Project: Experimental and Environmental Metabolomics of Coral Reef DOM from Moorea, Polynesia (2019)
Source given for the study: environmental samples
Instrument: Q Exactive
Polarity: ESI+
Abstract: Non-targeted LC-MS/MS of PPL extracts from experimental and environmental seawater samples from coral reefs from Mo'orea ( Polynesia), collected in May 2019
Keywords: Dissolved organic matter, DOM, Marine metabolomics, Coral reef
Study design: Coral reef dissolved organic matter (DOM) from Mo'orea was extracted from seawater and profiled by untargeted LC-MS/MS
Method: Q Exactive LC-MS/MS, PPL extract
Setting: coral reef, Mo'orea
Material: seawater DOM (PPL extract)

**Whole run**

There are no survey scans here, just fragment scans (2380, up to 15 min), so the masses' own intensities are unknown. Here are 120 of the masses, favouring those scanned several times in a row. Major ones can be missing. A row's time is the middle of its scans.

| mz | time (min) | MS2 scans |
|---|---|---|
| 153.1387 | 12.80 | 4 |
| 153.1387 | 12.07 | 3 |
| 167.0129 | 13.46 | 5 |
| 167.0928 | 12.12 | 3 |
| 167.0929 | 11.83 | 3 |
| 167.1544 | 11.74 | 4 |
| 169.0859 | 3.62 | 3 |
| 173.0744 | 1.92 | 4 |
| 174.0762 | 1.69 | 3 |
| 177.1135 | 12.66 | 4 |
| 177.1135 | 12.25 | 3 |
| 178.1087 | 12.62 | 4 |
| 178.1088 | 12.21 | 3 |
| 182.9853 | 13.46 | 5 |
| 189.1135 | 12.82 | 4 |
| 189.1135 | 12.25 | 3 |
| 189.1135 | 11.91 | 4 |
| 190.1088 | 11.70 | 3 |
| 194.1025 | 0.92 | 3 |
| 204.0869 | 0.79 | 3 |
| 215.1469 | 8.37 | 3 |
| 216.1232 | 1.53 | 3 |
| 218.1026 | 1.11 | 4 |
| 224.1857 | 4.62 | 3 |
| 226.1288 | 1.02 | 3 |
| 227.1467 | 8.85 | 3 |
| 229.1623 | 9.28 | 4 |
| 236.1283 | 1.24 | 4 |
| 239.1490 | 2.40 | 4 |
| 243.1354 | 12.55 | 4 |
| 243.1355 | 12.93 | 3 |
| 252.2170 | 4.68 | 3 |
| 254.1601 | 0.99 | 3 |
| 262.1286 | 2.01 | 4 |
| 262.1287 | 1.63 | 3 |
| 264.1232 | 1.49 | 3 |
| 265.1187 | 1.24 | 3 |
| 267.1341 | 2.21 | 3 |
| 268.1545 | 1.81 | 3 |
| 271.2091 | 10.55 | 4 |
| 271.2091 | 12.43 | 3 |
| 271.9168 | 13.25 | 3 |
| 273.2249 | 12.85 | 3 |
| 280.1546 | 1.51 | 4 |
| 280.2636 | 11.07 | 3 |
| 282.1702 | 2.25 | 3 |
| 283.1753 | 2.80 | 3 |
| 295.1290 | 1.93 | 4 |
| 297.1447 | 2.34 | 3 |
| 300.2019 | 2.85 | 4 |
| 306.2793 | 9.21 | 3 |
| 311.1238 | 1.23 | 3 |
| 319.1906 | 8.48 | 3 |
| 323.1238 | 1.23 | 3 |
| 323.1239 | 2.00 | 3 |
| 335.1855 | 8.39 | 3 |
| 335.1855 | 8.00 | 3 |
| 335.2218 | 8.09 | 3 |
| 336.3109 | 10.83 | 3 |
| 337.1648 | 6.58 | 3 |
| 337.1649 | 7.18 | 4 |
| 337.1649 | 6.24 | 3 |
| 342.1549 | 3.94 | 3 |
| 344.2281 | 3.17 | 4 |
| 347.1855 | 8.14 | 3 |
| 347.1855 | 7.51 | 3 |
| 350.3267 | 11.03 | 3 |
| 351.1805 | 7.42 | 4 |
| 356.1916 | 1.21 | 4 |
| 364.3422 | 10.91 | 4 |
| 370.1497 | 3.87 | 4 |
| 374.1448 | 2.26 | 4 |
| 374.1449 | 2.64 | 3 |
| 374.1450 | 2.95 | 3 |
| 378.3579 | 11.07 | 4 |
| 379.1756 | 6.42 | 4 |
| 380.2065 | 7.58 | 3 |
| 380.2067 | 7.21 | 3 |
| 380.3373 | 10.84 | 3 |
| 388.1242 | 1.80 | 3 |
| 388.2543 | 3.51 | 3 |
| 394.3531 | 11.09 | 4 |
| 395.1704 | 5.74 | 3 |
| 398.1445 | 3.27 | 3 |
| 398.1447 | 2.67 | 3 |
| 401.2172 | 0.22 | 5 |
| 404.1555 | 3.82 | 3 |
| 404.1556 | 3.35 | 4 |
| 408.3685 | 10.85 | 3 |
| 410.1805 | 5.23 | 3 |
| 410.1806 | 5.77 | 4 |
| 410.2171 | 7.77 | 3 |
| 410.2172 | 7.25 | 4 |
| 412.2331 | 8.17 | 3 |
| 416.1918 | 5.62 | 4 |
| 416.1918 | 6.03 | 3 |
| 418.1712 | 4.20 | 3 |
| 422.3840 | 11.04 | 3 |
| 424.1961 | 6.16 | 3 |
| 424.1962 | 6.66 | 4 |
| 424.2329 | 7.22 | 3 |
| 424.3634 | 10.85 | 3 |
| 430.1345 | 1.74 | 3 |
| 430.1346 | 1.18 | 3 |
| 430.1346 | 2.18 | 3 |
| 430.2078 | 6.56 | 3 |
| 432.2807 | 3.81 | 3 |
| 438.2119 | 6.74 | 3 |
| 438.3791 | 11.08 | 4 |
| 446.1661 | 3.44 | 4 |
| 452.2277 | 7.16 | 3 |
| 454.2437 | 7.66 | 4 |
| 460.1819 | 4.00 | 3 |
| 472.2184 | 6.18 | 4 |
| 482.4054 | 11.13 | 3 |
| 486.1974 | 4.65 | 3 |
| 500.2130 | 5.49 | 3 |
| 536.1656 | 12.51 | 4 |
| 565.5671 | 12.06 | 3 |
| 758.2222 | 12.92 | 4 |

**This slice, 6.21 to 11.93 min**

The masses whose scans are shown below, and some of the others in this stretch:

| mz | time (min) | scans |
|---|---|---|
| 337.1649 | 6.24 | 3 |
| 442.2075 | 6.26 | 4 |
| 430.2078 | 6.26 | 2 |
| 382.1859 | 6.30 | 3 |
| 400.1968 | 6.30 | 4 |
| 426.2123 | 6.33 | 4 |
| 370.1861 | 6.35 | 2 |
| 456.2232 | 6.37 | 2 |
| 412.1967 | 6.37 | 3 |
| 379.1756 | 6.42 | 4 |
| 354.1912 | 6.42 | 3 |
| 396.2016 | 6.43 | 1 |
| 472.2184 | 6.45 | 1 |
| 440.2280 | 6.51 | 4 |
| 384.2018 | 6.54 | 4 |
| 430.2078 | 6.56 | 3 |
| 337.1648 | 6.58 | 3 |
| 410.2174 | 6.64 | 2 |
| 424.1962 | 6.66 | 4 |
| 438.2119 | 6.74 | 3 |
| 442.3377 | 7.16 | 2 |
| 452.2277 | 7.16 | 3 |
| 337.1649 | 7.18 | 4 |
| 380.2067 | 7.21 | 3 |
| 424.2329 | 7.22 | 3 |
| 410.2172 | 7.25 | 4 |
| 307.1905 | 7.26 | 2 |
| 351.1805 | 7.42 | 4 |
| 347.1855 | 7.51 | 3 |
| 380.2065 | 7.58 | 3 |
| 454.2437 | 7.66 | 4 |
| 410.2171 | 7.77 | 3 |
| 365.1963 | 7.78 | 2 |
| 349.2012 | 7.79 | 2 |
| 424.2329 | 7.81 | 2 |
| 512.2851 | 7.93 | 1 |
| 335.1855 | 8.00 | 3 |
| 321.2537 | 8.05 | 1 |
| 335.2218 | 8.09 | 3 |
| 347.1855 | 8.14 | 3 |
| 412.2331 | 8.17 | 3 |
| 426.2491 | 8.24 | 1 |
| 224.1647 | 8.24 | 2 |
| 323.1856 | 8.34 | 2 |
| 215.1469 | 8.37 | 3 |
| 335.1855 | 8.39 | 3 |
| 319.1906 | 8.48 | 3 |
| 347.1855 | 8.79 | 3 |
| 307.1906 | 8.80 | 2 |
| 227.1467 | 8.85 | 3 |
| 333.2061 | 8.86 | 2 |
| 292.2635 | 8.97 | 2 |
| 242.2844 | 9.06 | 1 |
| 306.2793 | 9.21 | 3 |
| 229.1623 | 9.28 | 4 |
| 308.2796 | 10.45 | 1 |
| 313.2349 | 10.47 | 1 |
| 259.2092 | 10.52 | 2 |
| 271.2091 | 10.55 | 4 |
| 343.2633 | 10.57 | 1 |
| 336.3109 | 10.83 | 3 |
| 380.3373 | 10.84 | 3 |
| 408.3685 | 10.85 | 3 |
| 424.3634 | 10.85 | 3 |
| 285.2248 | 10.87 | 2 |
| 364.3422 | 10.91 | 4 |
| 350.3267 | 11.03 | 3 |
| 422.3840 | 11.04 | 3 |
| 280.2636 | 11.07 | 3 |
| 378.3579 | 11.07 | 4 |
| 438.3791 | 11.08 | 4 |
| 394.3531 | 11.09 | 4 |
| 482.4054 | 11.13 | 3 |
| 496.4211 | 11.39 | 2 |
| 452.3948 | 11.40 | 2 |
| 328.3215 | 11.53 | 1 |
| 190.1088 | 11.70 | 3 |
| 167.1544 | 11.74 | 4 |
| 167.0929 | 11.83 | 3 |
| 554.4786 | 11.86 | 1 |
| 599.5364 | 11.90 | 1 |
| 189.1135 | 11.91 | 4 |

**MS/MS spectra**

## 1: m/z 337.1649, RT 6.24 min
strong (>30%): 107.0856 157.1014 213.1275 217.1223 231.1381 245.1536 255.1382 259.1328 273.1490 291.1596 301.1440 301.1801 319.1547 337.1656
Ion formula C18H25O6+; adduct and structure open.
Peak assignments:
- 107.0856 = C8H11+
- 157.1014 = C12H13+
- 213.1275 = C15H17O+
- 217.1223 = C14H17O2+
- 231.1381 = C15H19O2+
- 245.1536 = C16H21O2+ loss of C2H4O4
- 255.1382 = C17H19O2+
- 259.1328 = C16H19O3+ loss of C2H6O3
- 273.1490 = C17H21O3+ loss of CH2O2 + H2O
- 291.1596 = C17H23O4+ loss of CH2O2
- 301.1440 = C18H21O4+ loss of 2 H2O
- 319.1547 = C18H23O5+ loss of H2O
- 337.1656 = C18H25O6+ (precursor)

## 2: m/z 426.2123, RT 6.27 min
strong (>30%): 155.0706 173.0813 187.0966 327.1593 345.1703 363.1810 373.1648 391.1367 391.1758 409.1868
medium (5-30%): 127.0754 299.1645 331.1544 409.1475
Likely formula C21H28O8 ([M+NH4]+, ion C21H32NO8+).
Peak assignments:
- 127.0754 = C7H11O2+
- 155.0706 = C8H11O3+
- 173.0813 = C8H13O4+
- 187.0966 = C9H15O4+
- 299.1645 = C19H23O3+
- 327.1593 = C20H23O4+
- 331.1544 = C19H23O5+
- 345.1703 = C20H25O5+
- 363.1810 = C20H27O6+ loss of CH5NO2
- 373.1648 = C21H25O6+ loss of 2 H2O + NH3
- 391.1758 = C21H27O7+ loss of H2O + NH3
- 409.1868 = C21H29O8+ loss of NH3

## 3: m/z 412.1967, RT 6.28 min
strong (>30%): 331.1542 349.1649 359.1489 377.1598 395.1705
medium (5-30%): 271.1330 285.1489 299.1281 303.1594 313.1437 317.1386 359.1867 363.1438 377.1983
Likely formula C20H26O8 ([M+NH4]+, ion C20H30NO8+).
Peak assignments:
- 271.1330 = C17H19O3+
- 285.1489 = C18H21O3+
- 299.1281 = C18H19O4+
- 303.1594 = C18H23O4+
- 313.1437 = C19H21O4+
- 317.1386 = C18H21O5+
- 331.1542 = C19H23O5+
- 349.1649 = C19H25O6+ loss of CH5NO2
- 359.1489 = C20H23O6+ loss of 2 H2O + NH3
- 363.1438 = C19H23O7+
- 377.1598 = C20H25O7+ loss of H2O + NH3
- 395.1705 = C20H27O8+ loss of NH3

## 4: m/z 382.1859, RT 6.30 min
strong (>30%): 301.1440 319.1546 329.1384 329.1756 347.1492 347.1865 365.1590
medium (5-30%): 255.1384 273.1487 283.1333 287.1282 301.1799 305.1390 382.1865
Likely formula C19H24O7 ([M+NH4]+, ion C19H28NO7+).
Peak assignments:
- 255.1384 = C17H19O2+
- 273.1487 = C17H21O3+
- 283.1333 = C18H19O3+
- 287.1282 = C17H19O4+
- 301.1440 = C18H21O4+
- 305.1390 = C17H21O5+ loss of C2H7NO2
- 319.1546 = C18H23O5+ loss of CH5NO2
- 329.1384 = C19H21O5+ loss of 2 H2O + NH3
- 347.1492 = C19H23O6+ loss of H2O + NH3
- 365.1590 = C19H25O7+ loss of NH3
- 382.1865 = C19H28NO7+ (precursor)

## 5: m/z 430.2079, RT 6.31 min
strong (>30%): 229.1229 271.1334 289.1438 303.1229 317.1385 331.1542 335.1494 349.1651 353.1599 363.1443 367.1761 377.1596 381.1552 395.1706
Likely formula C20H28O9 ([M+NH4]+, ion C20H32NO9+).
Peak assignments:
- 229.1229 = C15H17O2+
- 271.1334 = C17H19O3+
- 289.1438 = C17H21O4+
- 303.1229 = C17H19O5+
- 317.1385 = C18H21O5+
- 331.1542 = C19H23O5+
- 335.1494 = C18H23O6+
- 349.1651 = C19H25O6+
- 353.1599 = C18H25O7+ loss of C2H7NO2
- 363.1443 = C19H23O7+
- 367.1761 = C19H27O7+ loss of CH5NO2
- 377.1596 = C20H25O7+ loss of 2 H2O + NH3
- 381.1552 = C19H25O8+
- 395.1706 = C20H27O8+ loss of H2O + NH3

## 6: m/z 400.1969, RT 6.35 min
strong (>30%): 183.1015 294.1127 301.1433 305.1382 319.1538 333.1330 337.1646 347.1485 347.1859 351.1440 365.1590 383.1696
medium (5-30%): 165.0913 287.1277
Likely formula C19H26O8 ([M+NH4]+, ion C19H30NO8+).
Peak assignments:
- 165.0913 = C10H13O2+
- 183.1015 = C10H15O3+
- 287.1277 = C17H19O4+
- 301.1433 = C18H21O4+
- 305.1382 = C17H21O5+
- 319.1538 = C18H23O5+
- 333.1330 = C18H21O6+
- 337.1646 = C18H25O6+ loss of CH5NO2
- 347.1485 = C19H23O6+ loss of 2 H2O + NH3
- 351.1440 = C18H23O7+
- 365.1590 = C19H25O7+ loss of H2O + NH3
- 383.1696 = C19H27O8+ loss of NH3

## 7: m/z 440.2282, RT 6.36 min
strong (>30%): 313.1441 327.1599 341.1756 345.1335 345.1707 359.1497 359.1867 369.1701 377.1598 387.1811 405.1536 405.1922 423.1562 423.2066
Ion formula C22H34NO8+; adduct and structure open.
Peak assignments:
- 313.1441 = C19H21O4+
- 327.1599 = C20H23O4+
- 341.1756 = C21H25O4+
- 345.1335 = C19H21O6+
- 345.1707 = C20H25O5+
- 359.1497 = C20H23O6+
- 359.1867 = C21H27O5+
- 369.1701 = C22H25O5+
- 377.1598 = C20H25O7+
- 387.1811 = C22H27O6+ loss of 2 H2O + NH3
- 405.1922 = C22H29O7+ loss of H2O + NH3

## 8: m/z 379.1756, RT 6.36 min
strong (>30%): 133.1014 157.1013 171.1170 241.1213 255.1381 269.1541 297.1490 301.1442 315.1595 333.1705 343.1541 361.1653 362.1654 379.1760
Ion formula C20H27O7+; adduct and structure open.
Peak assignments:
- 133.1014 = C10H13+
- 157.1013 = C12H13+
- 171.1170 = C13H15+
- 255.1381 = C17H19O2+
- 269.1541 = C18H21O2+
- 297.1490 = C19H21O3+
- 301.1442 = C18H21O4+ loss of C2H6O3
- 315.1595 = C19H23O4+ loss of CH2O2 + H2O
- 333.1705 = C19H25O5+ loss of CH2O2
- 343.1541 = C20H23O5+ loss of 2 H2O
- 361.1653 = C20H25O6+ loss of H2O
- 379.1760 = C20H27O7+ (precursor)

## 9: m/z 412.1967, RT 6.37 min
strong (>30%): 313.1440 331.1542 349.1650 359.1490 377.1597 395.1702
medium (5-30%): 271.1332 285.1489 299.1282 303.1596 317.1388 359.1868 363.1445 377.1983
Likely formula C20H26O8 ([M+NH4]+, ion C20H30NO8+).
Peak assignments:
- 271.1332 = C17H19O3+
- 285.1489 = C18H21O3+
- 299.1282 = C18H19O4+
- 303.1596 = C18H23O4+
- 313.1440 = C19H21O4+
- 317.1388 = C18H21O5+
- 331.1542 = C19H23O5+
- 349.1650 = C19H25O6+ loss of CH5NO2
- 359.1490 = C20H23O6+ loss of 2 H2O + NH3
- 363.1445 = C19H23O7+
- 377.1597 = C20H25O7+ loss of H2O + NH3
- 395.1702 = C20H27O8+ loss of NH3

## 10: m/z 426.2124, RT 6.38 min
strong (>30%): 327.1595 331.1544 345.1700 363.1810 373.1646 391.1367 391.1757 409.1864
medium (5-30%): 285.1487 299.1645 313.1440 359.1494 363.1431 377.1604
Likely formula C21H28O8 ([M+NH4]+, ion C21H32NO8+).
Peak assignments:
- 285.1487 = C18H21O3+
- 299.1645 = C19H23O3+
- 313.1440 = C19H21O4+
- 327.1595 = C20H23O4+
- 331.1544 = C19H23O5+
- 345.1700 = C20H25O5+
- 359.1494 = C20H23O6+
- 363.1431 = C19H23O7+
- 363.1810 = C20H27O6+ loss of CH5NO2
- 373.1646 = C21H25O6+ loss of 2 H2O + NH3
- 377.1604 = C20H25O7+
- 391.1757 = C21H27O7+ loss of H2O + NH3
- 409.1864 = C21H29O8+ loss of NH3

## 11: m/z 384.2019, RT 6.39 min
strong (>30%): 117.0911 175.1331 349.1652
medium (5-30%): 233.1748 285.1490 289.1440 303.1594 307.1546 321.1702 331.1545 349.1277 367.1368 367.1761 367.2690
Likely formula C19H26O7 ([M+NH4]+, ion C19H30NO7+).
Peak assignments:
- 117.0911 = C6H13O2+
- 175.1331 = C9H19O3+
- 233.1748 = C12H25O4+
- 285.1490 = C18H21O3+
- 289.1440 = C17H21O4+
- 303.1594 = C18H23O4+
- 307.1546 = C17H23O5+ loss of C2H7NO2
- 321.1702 = C18H25O5+ loss of CH5NO2
- 331.1545 = C19H23O5+ loss of 2 H2O + NH3
- 349.1652 = C19H25O6+ loss of H2O + NH3
- 367.1761 = C19H27O7+ loss of NH3

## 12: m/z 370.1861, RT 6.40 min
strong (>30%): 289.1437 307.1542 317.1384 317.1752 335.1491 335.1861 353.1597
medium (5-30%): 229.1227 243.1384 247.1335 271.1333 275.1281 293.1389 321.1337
Likely formula C18H24O7 ([M+NH4]+, ion C18H28NO7+).
Peak assignments:
- 229.1227 = C15H17O2+
- 243.1384 = C16H19O2+
- 247.1335 = C15H19O3+
- 271.1333 = C17H19O3+
- 275.1281 = C16H19O4+
- 289.1437 = C17H21O4+
- 293.1389 = C16H21O5+ loss of C2H7NO2
- 307.1542 = C17H23O5+ loss of CH5NO2
- 317.1384 = C18H21O5+ loss of 2 H2O + NH3
- 321.1337 = C17H21O6+
- 335.1491 = C18H23O6+ loss of H2O + NH3
- 353.1597 = C18H25O7+ loss of NH3

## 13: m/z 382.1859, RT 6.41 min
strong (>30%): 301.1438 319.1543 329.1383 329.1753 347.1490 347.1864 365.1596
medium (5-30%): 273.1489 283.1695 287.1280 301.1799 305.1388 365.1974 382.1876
Likely formula C19H24O7 ([M+NH4]+, ion C19H28NO7+).
Peak assignments:
- 273.1489 = C17H21O3+
- 287.1280 = C17H19O4+
- 301.1438 = C18H21O4+
- 305.1388 = C17H21O5+ loss of C2H7NO2
- 319.1543 = C18H23O5+ loss of CH5NO2
- 329.1383 = C19H21O5+ loss of 2 H2O + NH3
- 347.1490 = C19H23O6+ loss of H2O + NH3
- 365.1596 = C19H25O7+ loss of NH3
- 382.1876 = C19H28NO7+ (precursor)

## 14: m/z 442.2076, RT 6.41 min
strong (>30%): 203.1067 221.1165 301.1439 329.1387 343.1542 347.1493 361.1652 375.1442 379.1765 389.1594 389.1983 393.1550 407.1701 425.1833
Likely formula C21H28O9 ([M+NH4]+, ion C21H32NO9+).
Peak assignments:
- 203.1067 = C13H15O2+
- 221.1165 = C13H17O3+
- 301.1439 = C18H21O4+
- 329.1387 = C19H21O5+
- 343.1542 = C20H23O5+
- 347.1493 = C19H23O6+
- 361.1652 = C20H25O6+
- 375.1442 = C20H23O7+
- 379.1765 = C20H27O7+ loss of CH5NO2
- 389.1594 = C21H25O7+ loss of 2 H2O + NH3
- 393.1550 = C20H25O8+
- 407.1701 = C21H27O8+ loss of H2O + NH3

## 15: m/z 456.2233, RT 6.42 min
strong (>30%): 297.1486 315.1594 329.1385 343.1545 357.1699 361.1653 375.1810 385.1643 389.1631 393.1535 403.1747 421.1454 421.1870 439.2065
Likely formula C22H30O9 ([M+NH4]+, ion C22H34NO9+).
Peak assignments:
- 297.1486 = C19H21O3+
- 315.1594 = C19H23O4+
- 329.1385 = C19H21O5+
- 343.1545 = C20H23O5+
- 357.1699 = C21H25O5+
- 361.1653 = C20H25O6+
- 375.1810 = C21H27O6+
- 385.1643 = C22H25O6+
- 403.1747 = C22H27O7+ loss of 2 H2O + NH3
- 421.1870 = C22H29O8+ loss of H2O + NH3

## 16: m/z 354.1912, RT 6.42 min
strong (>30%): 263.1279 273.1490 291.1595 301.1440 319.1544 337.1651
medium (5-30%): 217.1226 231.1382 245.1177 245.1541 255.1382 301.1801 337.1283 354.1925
Likely formula C18H24O6 ([M+NH4]+, ion C18H28NO6+).
Peak assignments:
- 217.1226 = C14H17O2+
- 231.1382 = C15H19O2+
- 245.1177 = C15H17O3+
- 245.1541 = C16H21O2+
- 255.1382 = C17H19O2+
- 263.1279 = C15H19O4+ loss of C3H9NO2
- 273.1490 = C17H21O3+
- 291.1595 = C17H23O4+ loss of CH5NO2
- 301.1440 = C18H21O4+ loss of 2 H2O + NH3
- 319.1544 = C18H23O5+ loss of H2O + NH3
- 337.1651 = C18H25O6+ loss of NH3
- 354.1925 = C18H28NO6+ (precursor)

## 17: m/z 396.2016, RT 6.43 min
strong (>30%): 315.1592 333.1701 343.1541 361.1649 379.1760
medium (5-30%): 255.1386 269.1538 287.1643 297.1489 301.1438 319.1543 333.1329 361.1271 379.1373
Likely formula C20H26O7 ([M+NH4]+, ion C20H30NO7+).
Peak assignments:
- 255.1386 = C17H19O2+
- 269.1538 = C18H21O2+
- 287.1643 = C18H23O3+
- 297.1489 = C19H21O3+
- 301.1438 = C18H21O4+
- 315.1592 = C19H23O4+
- 319.1543 = C18H23O5+ loss of C2H7NO2
- 333.1329 = C18H21O6+
- 333.1701 = C19H25O5+ loss of CH5NO2
- 343.1541 = C20H23O5+ loss of 2 H2O + NH3
- 361.1649 = C20H25O6+ loss of H2O + NH3
- 379.1760 = C20H27O7+ loss of NH3

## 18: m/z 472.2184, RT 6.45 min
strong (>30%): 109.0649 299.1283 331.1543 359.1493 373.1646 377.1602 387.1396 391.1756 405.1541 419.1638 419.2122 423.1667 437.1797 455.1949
Ion formula C22H34NO10+; adduct and structure open.
Peak assignments:
- 109.0649 = C7H9O+
- 331.1543 = C19H23O5+
- 359.1493 = C20H23O6+
- 373.1646 = C21H25O6+
- 377.1602 = C20H25O7+
- 391.1756 = C21H27O7+
- 405.1541 = C21H25O8+
- 423.1667 = C21H27O9+
- 437.1797 = C22H29O9+ loss of H2O + NH3

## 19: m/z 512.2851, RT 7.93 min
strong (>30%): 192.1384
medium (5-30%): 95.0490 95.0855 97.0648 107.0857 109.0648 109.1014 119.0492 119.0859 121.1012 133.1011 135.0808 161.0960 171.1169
Tentative composition C26H42NO9+.
Peak assignments:
- 95.0490 = C6H7O+
- 95.0855 = C7H11+
- 97.0648 = C6H9O+
- 107.0857 = C8H11+
- 109.0648 = C7H9O+
- 109.1014 = C8H13+
- 119.0492 = C8H7O+
- 119.0859 = C9H11+
- 121.1012 = C9H13+
- 133.1011 = C10H13+
- 135.0808 = C9H11O+
- 161.0960 = C11H13O+
- 171.1169 = C13H15+
- 192.1384 = C12H18NO+

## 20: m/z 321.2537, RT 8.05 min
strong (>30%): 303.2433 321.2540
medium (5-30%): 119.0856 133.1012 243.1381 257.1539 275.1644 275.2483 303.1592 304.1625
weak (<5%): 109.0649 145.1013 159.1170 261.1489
Ion formula C19H33N2O2+; adduct and structure open.
Peak assignments:
- 109.0649 = C7H9O+
- 119.0856 = C9H11+
- 133.1012 = C10H13+
- 145.1013 = C11H13+
- 159.1170 = C12H15+
- 275.2483 = C18H31N2+ loss of CH2O2
- 303.2433 = C19H31N2O+ loss of H2O
- 321.2540 = C19H33N2O2+ (precursor)

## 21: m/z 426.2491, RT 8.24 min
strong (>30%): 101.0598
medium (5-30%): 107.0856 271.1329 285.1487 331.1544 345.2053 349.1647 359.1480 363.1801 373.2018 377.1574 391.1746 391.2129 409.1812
Likely formula C22H32O7 ([M+NH4]+, ion C22H36NO7+).
Peak assignments:
- 101.0598 = C5H9O2+
- 107.0856 = C8H11+
- 331.1544 = C19H23O5+
- 345.2053 = C21H29O4+
- 349.1647 = C19H25O6+
- 363.1801 = C20H27O6+
- 373.2018 = C22H29O5+ loss of 2 H2O + NH3
- 391.2129 = C22H31O6+ loss of H2O + NH3

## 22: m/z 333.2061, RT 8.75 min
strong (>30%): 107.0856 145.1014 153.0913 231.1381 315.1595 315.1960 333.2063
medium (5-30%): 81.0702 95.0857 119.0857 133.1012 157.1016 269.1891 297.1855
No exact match. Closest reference: 7-hydroxy-10-(hydroxymethyl)-4,8,11,15-tetramethylbicyclo[11.2.0]pentadeca-4,8,14-trien-6-one, CC1=CC(=O)C(O)C(C)=CC(CO)C(C)CC2C=C(C)C2CC1 ([M+H-H2O]+ 301.2162), shifted by +31.9898 (+O2). Ion formula C20H29O4+. The scaffold is a hypothesis.
Peak assignments:
- 81.0702 = C6H9+
- 95.0857 = C7H11+
- 107.0856 = C8H11+
- 119.0857 = C9H11+
- 133.1012 = C10H13+
- 145.1014 = C11H13+
- 153.0913 = C9H13O2+
- 157.1016 = C12H13+
- 231.1381 = C15H19O2+
- 297.1855 = C20H25O2+ loss of 2 H2O
- 315.1960 = C20H27O3+ loss of H2O
- 333.2063 = C20H29O4+ (precursor)

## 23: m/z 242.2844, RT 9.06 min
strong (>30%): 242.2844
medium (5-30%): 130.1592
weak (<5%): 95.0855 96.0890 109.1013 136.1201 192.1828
Ion formula C16H36N+; adduct and structure open. Class: Organonitrogen compounds.
Peak assignments:
- 130.1592 = C8H20N+
- 242.2844 = C16H36N+ (precursor)

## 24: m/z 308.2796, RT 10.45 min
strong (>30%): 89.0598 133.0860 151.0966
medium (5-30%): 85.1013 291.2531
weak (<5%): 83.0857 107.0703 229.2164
[M+NH4]+ of C16H34O4; a weak lead is 2-[2-(2-decoxyethoxy)ethoxy]ethanol, CCCCCCCCCCOCCOCCOCCO or something close to it. Class: Organooxygen compounds.
Peak assignments:
- 85.1013 = C6H13+
- 107.0703 = C4H11O3+
- 151.0966 = C6H15O4+
- 291.2531 = C16H35O4+ loss of NH3

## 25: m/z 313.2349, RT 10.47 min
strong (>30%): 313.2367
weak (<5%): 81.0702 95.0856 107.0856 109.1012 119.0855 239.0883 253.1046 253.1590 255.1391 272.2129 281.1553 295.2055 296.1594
Elutes with scan 24, and the two masses fit one molecule, C16H34O4, as [M+NH4]+ there and [M+Na]+ here. The ion is then C16H34NaO4+.

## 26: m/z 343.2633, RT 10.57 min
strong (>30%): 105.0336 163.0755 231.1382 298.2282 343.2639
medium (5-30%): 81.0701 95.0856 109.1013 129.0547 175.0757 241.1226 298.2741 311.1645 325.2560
Ion formula C23H35O2+; adduct and structure open.
Peak assignments:
- 81.0701 = C6H9+
- 95.0856 = C7H11+
- 105.0336 = C7H5O+
- 109.1013 = C8H13+
- 163.0755 = C10H11O2+
- 175.0757 = C11H11O2+
- 231.1382 = C15H19O2+
- 343.2639 = C23H35O2+ (precursor)

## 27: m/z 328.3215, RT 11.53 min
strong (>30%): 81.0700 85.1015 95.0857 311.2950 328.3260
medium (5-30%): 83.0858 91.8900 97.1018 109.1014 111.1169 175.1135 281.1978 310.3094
Ion formula C20H42NO2+; adduct and structure open. Class: Organonitrogen compounds.
Peak assignments:
- 81.0700 = C6H9+
- 83.0858 = C6H11+
- 85.1015 = C6H13+
- 95.0857 = C7H11+
- 97.1018 = C7H13+
- 109.1014 = C8H13+
- 111.1169 = C8H15+
- 311.2950 = C20H39O2+ loss of NH3

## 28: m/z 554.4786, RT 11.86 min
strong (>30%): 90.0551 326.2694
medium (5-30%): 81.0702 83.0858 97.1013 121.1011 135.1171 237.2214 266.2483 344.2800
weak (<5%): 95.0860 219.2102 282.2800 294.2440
Likely formula C33H63NO5 ([M+H]+, ion C33H64NO5+). Class: Carboxylic acids and derivatives.
Peak assignments:
- 81.0702 = C6H9+
- 83.0858 = C6H11+
- 90.0551 = C3H8NO2+
- 97.1013 = C7H13+
- 121.1011 = C9H13+
- 135.1171 = C10H15+
- 219.2102 = C16H27+
- 237.2214 = C16H29O+
- 266.2483 = C17H32NO+
- 294.2440 = C18H32NO2+
- 326.2694 = C19H36NO3+
- 344.2800 = C19H38NO4+

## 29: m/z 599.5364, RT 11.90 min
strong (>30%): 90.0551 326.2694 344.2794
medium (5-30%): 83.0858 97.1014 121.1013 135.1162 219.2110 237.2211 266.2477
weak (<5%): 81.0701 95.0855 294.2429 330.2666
[M+NH4]+ of C35H67NO5; a weak lead is 2-(9-hexadecanoyloxyheptadecanoylamino)acetic acid, CCCCCCCCCCCCCCCC(=O)OC(CCCCCCCC)CCCCCCCC(=O)NCC(=O)O or something close to it. Class: Carboxylic acids and derivatives.
Peak assignments:
- 83.0858 = C6H11+
- 90.0551 = C3H8NO2+
- 97.1014 = C7H13+
- 121.1013 = C9H13+
- 135.1162 = C10H15+
- 219.2110 = C16H27+
- 237.2211 = C16H29O+
- 266.2477 = C17H32NO+
- 326.2694 = C19H36NO3+
- 344.2794 = C19H38NO4+

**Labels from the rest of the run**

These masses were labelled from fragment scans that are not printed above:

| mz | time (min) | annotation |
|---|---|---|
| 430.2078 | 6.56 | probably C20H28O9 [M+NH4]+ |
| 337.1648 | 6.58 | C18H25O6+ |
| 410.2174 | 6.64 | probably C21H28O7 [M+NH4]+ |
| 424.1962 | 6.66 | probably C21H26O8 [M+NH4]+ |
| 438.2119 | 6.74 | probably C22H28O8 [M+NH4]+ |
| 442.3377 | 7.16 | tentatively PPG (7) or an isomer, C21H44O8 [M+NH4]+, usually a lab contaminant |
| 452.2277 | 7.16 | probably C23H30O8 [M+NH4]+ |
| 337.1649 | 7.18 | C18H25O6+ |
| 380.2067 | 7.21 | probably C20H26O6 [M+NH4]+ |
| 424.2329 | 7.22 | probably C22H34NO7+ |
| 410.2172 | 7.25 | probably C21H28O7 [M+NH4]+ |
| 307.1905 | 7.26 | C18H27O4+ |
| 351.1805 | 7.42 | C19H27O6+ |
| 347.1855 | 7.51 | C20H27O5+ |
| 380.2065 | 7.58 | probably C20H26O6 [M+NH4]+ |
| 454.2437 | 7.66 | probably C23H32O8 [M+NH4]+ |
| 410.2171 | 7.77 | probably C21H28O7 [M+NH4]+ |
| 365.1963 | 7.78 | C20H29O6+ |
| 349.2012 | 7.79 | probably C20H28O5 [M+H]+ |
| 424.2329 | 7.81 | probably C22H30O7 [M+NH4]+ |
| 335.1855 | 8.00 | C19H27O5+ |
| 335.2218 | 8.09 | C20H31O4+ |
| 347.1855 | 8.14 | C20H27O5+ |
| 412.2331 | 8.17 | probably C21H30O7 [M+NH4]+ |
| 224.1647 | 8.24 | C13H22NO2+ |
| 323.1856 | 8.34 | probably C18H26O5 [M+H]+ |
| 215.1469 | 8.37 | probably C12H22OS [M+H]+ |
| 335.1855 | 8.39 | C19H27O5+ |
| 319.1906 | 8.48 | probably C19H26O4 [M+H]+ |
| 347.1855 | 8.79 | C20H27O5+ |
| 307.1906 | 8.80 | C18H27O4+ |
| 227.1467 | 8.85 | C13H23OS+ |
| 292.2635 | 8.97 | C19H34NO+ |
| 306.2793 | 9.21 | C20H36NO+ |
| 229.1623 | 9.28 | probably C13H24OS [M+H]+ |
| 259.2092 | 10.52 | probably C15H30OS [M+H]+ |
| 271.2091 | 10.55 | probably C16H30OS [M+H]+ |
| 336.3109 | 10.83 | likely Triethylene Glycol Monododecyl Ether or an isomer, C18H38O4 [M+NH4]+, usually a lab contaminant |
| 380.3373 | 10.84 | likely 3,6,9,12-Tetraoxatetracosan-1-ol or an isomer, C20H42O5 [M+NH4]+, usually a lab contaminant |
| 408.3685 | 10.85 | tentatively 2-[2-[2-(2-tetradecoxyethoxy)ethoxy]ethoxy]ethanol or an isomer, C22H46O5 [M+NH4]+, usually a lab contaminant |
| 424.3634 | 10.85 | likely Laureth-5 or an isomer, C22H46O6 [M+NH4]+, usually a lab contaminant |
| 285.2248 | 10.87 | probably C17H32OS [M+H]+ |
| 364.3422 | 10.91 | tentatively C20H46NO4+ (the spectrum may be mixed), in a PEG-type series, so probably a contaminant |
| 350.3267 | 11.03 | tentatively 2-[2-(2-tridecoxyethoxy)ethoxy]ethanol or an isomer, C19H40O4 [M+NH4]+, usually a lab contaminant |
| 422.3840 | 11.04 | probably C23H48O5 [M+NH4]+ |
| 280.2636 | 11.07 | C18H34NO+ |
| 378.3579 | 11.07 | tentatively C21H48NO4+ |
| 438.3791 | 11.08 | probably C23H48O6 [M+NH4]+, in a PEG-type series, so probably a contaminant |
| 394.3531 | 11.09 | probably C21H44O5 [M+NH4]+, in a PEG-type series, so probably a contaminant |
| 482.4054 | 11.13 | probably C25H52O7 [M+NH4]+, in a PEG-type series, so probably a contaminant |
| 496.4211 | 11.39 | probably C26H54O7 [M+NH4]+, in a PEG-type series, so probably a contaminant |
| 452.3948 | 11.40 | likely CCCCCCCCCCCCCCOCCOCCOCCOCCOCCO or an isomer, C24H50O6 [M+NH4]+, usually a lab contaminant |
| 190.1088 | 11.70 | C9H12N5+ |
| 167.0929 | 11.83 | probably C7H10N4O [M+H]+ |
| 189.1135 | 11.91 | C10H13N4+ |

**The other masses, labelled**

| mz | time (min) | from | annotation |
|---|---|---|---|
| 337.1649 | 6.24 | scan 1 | C18H25O6+ |
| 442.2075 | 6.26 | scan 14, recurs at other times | probably C21H28O9 [M+NH4]+ (perhaps background, or a peak's tail) |
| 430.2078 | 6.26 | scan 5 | probably C20H28O9 [M+NH4]+ |
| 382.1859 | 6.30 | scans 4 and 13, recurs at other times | probably C19H24O7 [M+NH4]+ (perhaps background, or a peak's tail) |
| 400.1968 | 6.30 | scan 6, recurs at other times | probably C19H26O8 [M+NH4]+ (perhaps background, or a peak's tail) |
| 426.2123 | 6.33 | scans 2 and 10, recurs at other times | probably C21H28O8 [M+NH4]+ (perhaps background, or a peak's tail) |
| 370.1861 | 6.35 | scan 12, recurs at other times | probably C18H24O7 [M+NH4]+ (perhaps background, or a peak's tail) |
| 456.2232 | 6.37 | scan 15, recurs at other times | probably C22H30O9 [M+NH4]+ (perhaps background, or a peak's tail) |
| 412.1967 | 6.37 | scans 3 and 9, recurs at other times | probably C20H26O8 [M+NH4]+ (perhaps background, or a peak's tail) |
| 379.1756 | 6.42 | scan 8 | C20H27O7+ |
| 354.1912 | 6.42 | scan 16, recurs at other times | probably C18H24O6 [M+NH4]+ (perhaps background, or a peak's tail) |
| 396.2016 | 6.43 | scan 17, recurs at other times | probably C20H26O7 [M+NH4]+ (perhaps background, or a peak's tail) |
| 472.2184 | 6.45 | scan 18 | C22H34NO10+ |
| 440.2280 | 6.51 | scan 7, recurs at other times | C22H34NO8+ (perhaps background, or a peak's tail) |
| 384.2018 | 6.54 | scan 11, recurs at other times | probably C19H26O7 [M+NH4]+ (perhaps background, or a peak's tail) |
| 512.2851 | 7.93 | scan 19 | tentatively C26H42NO9+ |
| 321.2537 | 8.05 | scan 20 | C19H33N2O2+ |
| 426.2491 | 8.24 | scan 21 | probably C22H32O7 [M+NH4]+ |
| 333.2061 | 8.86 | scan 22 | C20H29O4+ |
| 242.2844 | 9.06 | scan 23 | C16H36N+ |
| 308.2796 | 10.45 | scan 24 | tentatively 2-[2-(2-decoxyethoxy)ethoxy]ethanol or an isomer, C16H34O4 [M+NH4]+, usually a lab contaminant |
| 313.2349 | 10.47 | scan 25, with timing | probably [M+Na]+ of the molecule that gives 308.2796 (tentatively 2-[2-(2-decoxyethoxy)ethoxy]ethanol or an isomer), usually a lab contaminant |
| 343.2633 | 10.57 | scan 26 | C23H35O2+ |
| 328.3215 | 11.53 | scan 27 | C20H42NO2+ |
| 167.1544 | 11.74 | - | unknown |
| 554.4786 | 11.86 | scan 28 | probably C33H63NO5 [M+H]+ |
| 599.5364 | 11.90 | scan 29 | tentatively 2-(9-hexadecanoyloxyheptadecanoylamino)acetic acid or an isomer, C35H67NO5 [M+NH4]+ |

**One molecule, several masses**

- At 10.45 min, 2 masses probably come from one molecule, tentatively 2-[2-(2-decoxyethoxy)ethoxy]ethanol or an isomer (C16H34O4), usually a lab contaminant: 308.2796 [M+NH4]+ and 313.2349 [M+Na]+.